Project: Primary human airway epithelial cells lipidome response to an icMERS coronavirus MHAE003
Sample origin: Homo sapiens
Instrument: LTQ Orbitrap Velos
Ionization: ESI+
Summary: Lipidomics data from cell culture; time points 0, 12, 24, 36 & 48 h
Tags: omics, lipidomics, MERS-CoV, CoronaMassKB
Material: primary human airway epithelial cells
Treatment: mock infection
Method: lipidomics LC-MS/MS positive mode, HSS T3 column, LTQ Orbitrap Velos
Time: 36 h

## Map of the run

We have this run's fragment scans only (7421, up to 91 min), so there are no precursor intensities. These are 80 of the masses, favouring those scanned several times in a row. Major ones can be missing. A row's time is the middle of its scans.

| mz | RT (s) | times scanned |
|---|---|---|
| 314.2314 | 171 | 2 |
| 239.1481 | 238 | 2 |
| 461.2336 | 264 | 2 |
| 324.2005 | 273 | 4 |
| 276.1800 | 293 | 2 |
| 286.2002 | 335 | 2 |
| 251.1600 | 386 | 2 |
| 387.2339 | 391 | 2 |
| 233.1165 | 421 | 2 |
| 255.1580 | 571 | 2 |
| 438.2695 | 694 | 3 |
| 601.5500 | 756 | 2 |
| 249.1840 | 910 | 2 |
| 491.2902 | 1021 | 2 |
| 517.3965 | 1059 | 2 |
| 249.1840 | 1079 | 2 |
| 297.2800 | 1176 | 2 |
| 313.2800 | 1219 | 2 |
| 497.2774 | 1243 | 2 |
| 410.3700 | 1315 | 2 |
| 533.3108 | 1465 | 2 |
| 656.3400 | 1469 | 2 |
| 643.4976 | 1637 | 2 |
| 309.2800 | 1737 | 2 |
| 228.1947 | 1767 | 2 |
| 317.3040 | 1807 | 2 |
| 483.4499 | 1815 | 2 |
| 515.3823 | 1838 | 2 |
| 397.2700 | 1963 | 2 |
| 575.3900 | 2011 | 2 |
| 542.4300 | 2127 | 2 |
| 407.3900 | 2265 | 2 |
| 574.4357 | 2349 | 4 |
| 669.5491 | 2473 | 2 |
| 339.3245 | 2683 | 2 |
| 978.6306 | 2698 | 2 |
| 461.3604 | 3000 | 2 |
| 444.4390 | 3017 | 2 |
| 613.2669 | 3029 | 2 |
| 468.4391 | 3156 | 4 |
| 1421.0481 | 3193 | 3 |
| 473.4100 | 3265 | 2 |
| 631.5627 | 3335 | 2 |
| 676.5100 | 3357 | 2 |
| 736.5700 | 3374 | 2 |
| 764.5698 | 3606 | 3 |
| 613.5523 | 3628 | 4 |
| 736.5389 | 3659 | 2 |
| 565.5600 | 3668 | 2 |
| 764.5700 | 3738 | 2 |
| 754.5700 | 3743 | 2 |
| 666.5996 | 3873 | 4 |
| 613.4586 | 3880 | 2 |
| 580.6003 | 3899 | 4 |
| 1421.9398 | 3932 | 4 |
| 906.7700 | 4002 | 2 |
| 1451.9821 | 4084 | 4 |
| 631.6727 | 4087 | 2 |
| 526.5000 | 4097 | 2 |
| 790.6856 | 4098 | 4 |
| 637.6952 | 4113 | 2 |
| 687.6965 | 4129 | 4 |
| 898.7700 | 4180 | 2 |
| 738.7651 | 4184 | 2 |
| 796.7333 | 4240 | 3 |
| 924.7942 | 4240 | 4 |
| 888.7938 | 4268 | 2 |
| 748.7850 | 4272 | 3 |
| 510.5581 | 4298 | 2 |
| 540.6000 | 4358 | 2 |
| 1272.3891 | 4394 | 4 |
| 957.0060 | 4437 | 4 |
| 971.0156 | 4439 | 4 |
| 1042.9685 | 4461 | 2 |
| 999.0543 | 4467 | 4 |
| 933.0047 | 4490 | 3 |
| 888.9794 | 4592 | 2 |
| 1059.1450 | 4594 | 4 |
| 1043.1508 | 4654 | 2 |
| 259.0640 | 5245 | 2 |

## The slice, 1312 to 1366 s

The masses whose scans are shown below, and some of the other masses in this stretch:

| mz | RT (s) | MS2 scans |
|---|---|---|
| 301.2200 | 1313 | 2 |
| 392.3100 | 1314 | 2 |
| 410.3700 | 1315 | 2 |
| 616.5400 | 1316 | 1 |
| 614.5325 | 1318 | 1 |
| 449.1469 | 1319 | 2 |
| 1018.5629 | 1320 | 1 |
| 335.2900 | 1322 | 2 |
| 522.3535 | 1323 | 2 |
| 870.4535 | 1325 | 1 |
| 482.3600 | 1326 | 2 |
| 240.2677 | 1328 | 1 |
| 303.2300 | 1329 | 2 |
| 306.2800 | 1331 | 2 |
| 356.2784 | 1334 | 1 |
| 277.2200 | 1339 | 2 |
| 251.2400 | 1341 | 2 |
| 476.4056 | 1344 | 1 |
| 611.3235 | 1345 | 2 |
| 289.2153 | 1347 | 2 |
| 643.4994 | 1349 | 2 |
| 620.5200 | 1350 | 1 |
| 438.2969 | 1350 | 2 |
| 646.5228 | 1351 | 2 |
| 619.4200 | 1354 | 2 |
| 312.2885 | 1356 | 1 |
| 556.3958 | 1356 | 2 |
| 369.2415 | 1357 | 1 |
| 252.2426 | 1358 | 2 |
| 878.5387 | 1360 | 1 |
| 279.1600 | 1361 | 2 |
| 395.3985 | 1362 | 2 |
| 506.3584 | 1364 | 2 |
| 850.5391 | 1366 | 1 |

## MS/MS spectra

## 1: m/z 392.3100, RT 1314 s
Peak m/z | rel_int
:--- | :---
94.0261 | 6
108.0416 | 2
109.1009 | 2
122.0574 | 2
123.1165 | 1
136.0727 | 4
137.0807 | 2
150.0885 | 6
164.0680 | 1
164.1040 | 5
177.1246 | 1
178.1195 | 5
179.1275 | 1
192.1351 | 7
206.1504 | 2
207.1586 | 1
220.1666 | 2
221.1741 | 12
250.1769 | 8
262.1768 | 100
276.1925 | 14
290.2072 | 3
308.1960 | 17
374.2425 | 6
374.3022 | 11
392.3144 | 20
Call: Neutral losses: H2O to 374.3022. Candidate ion formulas, none certain: C19H42N3O5+ 0.76. If right, neutral C19H41N3O5, [M+H]+. Under C19H42N3O5+: assigned ions: 374.3022 C19H40N3O4+, 221.1741 C11H25O4+.

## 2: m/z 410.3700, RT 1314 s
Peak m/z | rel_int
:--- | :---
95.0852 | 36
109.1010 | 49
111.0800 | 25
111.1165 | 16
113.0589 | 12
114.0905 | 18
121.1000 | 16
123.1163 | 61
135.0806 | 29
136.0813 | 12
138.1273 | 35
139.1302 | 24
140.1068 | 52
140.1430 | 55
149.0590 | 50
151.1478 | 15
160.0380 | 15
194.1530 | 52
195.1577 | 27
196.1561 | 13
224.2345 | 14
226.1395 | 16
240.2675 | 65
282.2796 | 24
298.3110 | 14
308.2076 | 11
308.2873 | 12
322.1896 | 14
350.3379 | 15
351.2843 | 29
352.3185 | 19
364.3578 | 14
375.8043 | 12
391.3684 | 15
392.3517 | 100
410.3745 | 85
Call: Small ions: 151.1478 C11H19+, 140.1430 C9H18N+, 138.1273 C9H16N+, 135.0806 C9H11O+, 123.1163 C9H15+, 111.1165 C8H15+, 109.1010 C8H13+, 95.0852 C7H11+.

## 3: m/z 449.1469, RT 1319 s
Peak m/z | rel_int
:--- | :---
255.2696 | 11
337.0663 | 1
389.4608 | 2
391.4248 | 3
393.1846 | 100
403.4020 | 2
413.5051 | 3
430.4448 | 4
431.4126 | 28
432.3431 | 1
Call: Best ion formula, uncertain: C19H31O8P2+. This scan alone may not settle the call. Much of the strong signal is not assigned to this ion.

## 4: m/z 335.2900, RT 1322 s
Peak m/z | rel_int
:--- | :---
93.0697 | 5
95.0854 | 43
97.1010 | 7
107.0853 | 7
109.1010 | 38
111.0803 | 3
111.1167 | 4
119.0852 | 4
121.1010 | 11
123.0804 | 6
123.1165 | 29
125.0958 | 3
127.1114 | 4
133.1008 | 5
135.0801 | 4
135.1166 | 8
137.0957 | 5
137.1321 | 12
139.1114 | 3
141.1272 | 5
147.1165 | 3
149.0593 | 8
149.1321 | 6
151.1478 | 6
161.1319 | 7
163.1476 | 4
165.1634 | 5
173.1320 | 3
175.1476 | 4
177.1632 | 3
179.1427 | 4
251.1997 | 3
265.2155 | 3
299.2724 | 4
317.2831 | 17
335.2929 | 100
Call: Best ion formula, uncertain: C22H39O2+. Estimated probability 0.80.
Peak assignments:
- 93.0697 C7H9+
- 95.0854 C7H11+
- 97.1010 C7H13+
- 107.0853 C8H11+
- 109.1010 C8H13+
- 111.0803 C7H11O+
- 111.1167 C8H15+
- 119.0852 C9H11+
- 121.1010 C9H13+
- 123.0804 C8H11O+
- 123.1165 C9H15+
- 125.0958 C8H13O+
- 127.1114 C8H15O+
- 133.1008 C10H13+
- 135.0801 C9H11O+
- 135.1166 C10H15+
- 137.0957 C9H13O+
- 137.1321 C10H17+
- 139.1114 C9H15O+
- 141.1272 C9H17O+
- 147.1165 C11H15+
- 149.1321 C11H17+
- 151.1478 C11H19+
- 161.1319 C12H17+
- 163.1476 C12H19+
- 165.1634 C12H21+
- 173.1320 C13H17+
- 175.1476 C13H19+
- 177.1632 C13H21+
- 179.1427 C12H19O+
- 251.1997 C16H27O2+ loss of C6H12
- 265.2155 C17H29O2+ loss of C5H10
- 299.2724 C22H35+ loss of 2 H2O
- 317.2831 C22H37O+ loss of H2O
- 335.2929 C22H39O2+ (precursor)

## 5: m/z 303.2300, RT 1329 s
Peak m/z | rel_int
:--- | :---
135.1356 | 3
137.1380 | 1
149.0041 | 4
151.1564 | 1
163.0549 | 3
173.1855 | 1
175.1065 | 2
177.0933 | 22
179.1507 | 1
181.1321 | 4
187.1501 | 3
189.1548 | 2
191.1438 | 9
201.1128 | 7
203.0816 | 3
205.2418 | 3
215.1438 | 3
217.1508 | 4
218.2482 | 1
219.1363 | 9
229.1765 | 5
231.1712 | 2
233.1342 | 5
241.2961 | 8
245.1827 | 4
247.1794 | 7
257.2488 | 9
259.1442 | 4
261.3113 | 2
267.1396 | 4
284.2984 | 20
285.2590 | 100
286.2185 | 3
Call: Best ion formula, uncertain: C20H31O2+. This scan alone may not settle the call. Much of the strong signal is not assigned to this ion.

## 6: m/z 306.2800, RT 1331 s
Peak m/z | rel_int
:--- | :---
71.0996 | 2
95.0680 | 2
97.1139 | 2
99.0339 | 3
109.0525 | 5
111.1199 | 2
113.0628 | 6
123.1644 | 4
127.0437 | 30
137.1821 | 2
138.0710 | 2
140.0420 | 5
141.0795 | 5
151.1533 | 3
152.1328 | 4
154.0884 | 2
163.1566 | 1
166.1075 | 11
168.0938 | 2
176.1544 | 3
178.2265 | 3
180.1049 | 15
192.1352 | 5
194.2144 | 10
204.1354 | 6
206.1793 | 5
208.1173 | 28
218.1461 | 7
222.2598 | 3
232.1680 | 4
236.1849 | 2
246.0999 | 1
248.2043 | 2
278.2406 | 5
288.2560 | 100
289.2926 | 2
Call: Composition C20H36NO+; not identified further. This scan alone may not settle the call. Much of the strong signal is not assigned to this ion.

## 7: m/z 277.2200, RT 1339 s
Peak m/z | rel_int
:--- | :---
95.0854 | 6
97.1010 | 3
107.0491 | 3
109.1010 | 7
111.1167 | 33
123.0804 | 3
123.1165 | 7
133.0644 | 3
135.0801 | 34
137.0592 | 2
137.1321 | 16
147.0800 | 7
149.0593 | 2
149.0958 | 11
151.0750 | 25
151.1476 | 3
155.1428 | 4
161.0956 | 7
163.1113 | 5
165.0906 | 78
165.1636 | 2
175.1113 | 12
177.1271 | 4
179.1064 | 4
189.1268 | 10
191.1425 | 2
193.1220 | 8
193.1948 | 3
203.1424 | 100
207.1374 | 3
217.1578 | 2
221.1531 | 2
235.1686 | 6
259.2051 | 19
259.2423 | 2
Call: No confident match or formula.

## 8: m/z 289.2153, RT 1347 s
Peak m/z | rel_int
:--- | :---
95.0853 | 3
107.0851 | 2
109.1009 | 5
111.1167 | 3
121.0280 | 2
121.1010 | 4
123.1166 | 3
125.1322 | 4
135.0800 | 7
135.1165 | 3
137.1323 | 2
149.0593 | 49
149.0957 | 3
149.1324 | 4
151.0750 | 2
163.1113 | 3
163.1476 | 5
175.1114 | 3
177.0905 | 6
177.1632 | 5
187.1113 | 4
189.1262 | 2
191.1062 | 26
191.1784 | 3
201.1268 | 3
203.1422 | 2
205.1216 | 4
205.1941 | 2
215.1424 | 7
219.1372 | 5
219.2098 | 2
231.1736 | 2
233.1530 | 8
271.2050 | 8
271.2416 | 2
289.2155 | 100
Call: Composition C19H29O2+; not identified further. Estimated probability 0.96.
Peak assignments:
- 95.0853 C7H11+
- 107.0851 C8H11+
- 109.1009 C8H13+
- 111.1167 C8H15+
- 121.1010 C9H13+
- 123.1166 C9H15+
- 125.1322 C9H17+
- 135.0800 C9H11O+
- 135.1165 C10H15+
- 149.0593 C9H9O2+
- 149.0957 C10H13O+
- 149.1324 C11H17+
- 163.1113 C11H15O+
- 163.1476 C12H19+
- 175.1114 C12H15O+
- 177.0905 C11H13O2+
- 177.1632 C13H21+
- 187.1113 C13H15O+
- 189.1262 C13H17O+
- 191.1062 C12H15O2+ loss of C7H14
- 191.1784 C14H23+ loss of C5H6O2
- 201.1268 C14H17O+ loss of C5H12O
- 205.1216 C13H17O2+ loss of C6H12
- 205.1941 C15H25+ loss of C4H4O2
- 215.1424 C15H19O+ loss of C4H10O
- 219.1372 C14H19O2+ loss of C5H10
- 219.2098 C16H27+ loss of C3H2O2
- 233.1530 C15H21O2+ loss of C4H8
- 271.2050 C19H27O+ loss of H2O
- 289.2155 C19H29O2+ (precursor)

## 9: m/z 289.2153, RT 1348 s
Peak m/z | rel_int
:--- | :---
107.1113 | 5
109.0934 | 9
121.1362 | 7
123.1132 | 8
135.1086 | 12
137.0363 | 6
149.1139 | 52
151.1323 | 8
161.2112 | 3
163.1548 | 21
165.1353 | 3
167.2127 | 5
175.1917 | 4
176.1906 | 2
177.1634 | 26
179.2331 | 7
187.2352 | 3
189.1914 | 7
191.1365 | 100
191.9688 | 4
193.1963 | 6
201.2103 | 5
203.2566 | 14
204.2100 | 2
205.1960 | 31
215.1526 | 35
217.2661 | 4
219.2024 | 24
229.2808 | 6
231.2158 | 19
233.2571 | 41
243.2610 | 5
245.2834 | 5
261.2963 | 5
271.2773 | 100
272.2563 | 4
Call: Composition C19H29O2+; not identified further. This scan alone may not settle the call. Much of the strong signal is not assigned to this ion.

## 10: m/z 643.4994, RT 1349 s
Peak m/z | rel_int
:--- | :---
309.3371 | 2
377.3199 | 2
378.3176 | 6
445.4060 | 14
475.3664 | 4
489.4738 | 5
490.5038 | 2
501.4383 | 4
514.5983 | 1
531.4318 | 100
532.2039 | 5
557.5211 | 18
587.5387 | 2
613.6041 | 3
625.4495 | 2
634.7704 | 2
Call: Likely inorganic or metal-containing ion. This scan alone may not settle the call. Estimated probability 0.68.

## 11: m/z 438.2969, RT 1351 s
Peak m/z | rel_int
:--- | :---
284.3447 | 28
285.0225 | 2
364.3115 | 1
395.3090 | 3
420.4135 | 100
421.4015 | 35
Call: Composition C21H45NO6P+; not identified further. This scan alone may not settle the call. Much of the strong signal is not assigned to this ion.

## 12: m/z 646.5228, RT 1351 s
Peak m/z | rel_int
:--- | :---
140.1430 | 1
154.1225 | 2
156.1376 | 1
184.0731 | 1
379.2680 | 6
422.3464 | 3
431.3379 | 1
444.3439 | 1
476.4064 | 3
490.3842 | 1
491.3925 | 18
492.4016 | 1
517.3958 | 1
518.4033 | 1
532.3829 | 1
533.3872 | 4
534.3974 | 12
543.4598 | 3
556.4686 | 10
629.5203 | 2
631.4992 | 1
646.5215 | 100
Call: Candidate ion formulas, none certain: C36H72NO8+ 0.35.

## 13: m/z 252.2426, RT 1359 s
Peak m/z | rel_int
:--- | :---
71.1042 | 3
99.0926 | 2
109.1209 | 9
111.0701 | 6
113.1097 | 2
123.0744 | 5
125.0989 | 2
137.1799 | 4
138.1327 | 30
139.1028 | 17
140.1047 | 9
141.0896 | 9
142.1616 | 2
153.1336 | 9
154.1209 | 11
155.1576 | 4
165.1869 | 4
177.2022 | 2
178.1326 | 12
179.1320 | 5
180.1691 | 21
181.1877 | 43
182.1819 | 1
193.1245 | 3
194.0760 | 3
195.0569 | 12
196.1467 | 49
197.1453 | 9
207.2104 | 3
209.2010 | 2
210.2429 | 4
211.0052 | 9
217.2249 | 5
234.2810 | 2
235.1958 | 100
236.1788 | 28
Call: Composition C15H30N3+; not identified further. This scan alone may not settle the call. Much of the strong signal is not assigned to this ion.

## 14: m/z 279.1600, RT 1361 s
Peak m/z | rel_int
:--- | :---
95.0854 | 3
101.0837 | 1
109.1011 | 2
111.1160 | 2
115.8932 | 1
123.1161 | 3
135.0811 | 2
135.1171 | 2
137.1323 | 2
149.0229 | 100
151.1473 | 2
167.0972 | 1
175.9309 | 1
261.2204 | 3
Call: [M+H]+ of C16H22O4; a weak lead is Dibutyl phthalate, CCCCOC(=O)c1ccccc1C(=O)OCCCC or something close to it. Estimated probability 0.51. Class: Benzene and substituted derivatives.
Peak assignments:
- 149.0229 C8H5O3+

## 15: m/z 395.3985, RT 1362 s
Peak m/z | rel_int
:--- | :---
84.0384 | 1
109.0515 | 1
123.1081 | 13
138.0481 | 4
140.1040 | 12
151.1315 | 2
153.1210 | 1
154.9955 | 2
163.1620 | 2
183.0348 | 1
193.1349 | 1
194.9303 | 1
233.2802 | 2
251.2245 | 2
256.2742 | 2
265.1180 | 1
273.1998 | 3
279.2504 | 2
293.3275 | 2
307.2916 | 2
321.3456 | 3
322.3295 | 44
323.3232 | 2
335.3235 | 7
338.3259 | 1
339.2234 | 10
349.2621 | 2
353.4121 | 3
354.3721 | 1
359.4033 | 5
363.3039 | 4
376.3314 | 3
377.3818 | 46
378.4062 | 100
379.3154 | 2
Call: Composition C25H51N2O+; not identified further. This scan alone may not settle the call. Much of the strong signal is not assigned to this ion.

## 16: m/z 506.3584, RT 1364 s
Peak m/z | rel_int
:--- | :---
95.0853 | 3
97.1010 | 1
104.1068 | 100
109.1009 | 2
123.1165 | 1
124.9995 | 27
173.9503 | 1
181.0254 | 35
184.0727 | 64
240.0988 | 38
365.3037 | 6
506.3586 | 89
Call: Tentatively the lipid LPC O-18:2 (C26H52NO6P, [M+H]+). Estimated probability 0.50.
Peak assignments:
- 104.1068 C5H14NO+
- 124.9995 C2H6O4P+
- 181.0254 C5H10O5P+
- 184.0727 C5H15NO4P+
- 240.0988 C8H19NO5P+
- 365.3037 C23H41O3+
- 506.3586 C26H53NO6P+ (precursor)

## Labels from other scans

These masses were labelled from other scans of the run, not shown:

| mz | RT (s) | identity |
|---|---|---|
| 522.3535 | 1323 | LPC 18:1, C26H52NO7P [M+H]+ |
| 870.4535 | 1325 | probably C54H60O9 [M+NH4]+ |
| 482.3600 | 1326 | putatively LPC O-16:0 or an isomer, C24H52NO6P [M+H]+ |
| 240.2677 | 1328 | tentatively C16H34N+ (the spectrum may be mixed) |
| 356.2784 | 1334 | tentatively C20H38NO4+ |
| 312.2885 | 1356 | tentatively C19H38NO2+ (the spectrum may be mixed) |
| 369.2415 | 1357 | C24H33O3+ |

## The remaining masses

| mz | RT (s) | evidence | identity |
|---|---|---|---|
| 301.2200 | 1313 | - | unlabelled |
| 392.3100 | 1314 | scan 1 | unlabelled |
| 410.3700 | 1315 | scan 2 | unlabelled |
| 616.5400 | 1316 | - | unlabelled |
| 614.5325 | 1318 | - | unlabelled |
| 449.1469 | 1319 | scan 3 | tentatively C19H31O8P2+ (the spectrum may be mixed) |
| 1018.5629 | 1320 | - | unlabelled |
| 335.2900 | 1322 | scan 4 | tentatively C22H39O2+ |
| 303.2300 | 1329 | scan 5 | tentatively C20H31O2+ (the spectrum may be mixed) |
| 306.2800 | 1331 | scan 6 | probably C20H36NO+ (the spectrum may be mixed) |
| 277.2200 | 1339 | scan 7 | unlabelled |
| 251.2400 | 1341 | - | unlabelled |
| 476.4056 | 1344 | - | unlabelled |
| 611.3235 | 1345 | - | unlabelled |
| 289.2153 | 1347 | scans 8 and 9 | C19H29O2+ |
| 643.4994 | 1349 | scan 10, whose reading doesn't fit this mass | unlabelled |
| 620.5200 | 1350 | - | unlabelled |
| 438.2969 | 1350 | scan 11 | probably C21H45NO6P+ (the spectrum may be mixed) |
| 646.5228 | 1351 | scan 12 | unlabelled |
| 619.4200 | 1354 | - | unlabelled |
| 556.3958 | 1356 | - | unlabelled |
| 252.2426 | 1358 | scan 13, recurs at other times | probably C15H30N3+ (the spectrum may be mixed) (perhaps background, or a peak's tail) |
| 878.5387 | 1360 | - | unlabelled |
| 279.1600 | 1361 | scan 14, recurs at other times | tentatively Dibutyl phthalate or an isomer, C16H22O4 [M+H]+, usually a lab contaminant (perhaps background, or a peak's tail) |
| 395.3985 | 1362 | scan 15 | probably C25H51N2O+ (the spectrum may be mixed) |
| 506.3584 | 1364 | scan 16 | tentatively LPC O-18:2, C26H52NO6P [M+H]+ |
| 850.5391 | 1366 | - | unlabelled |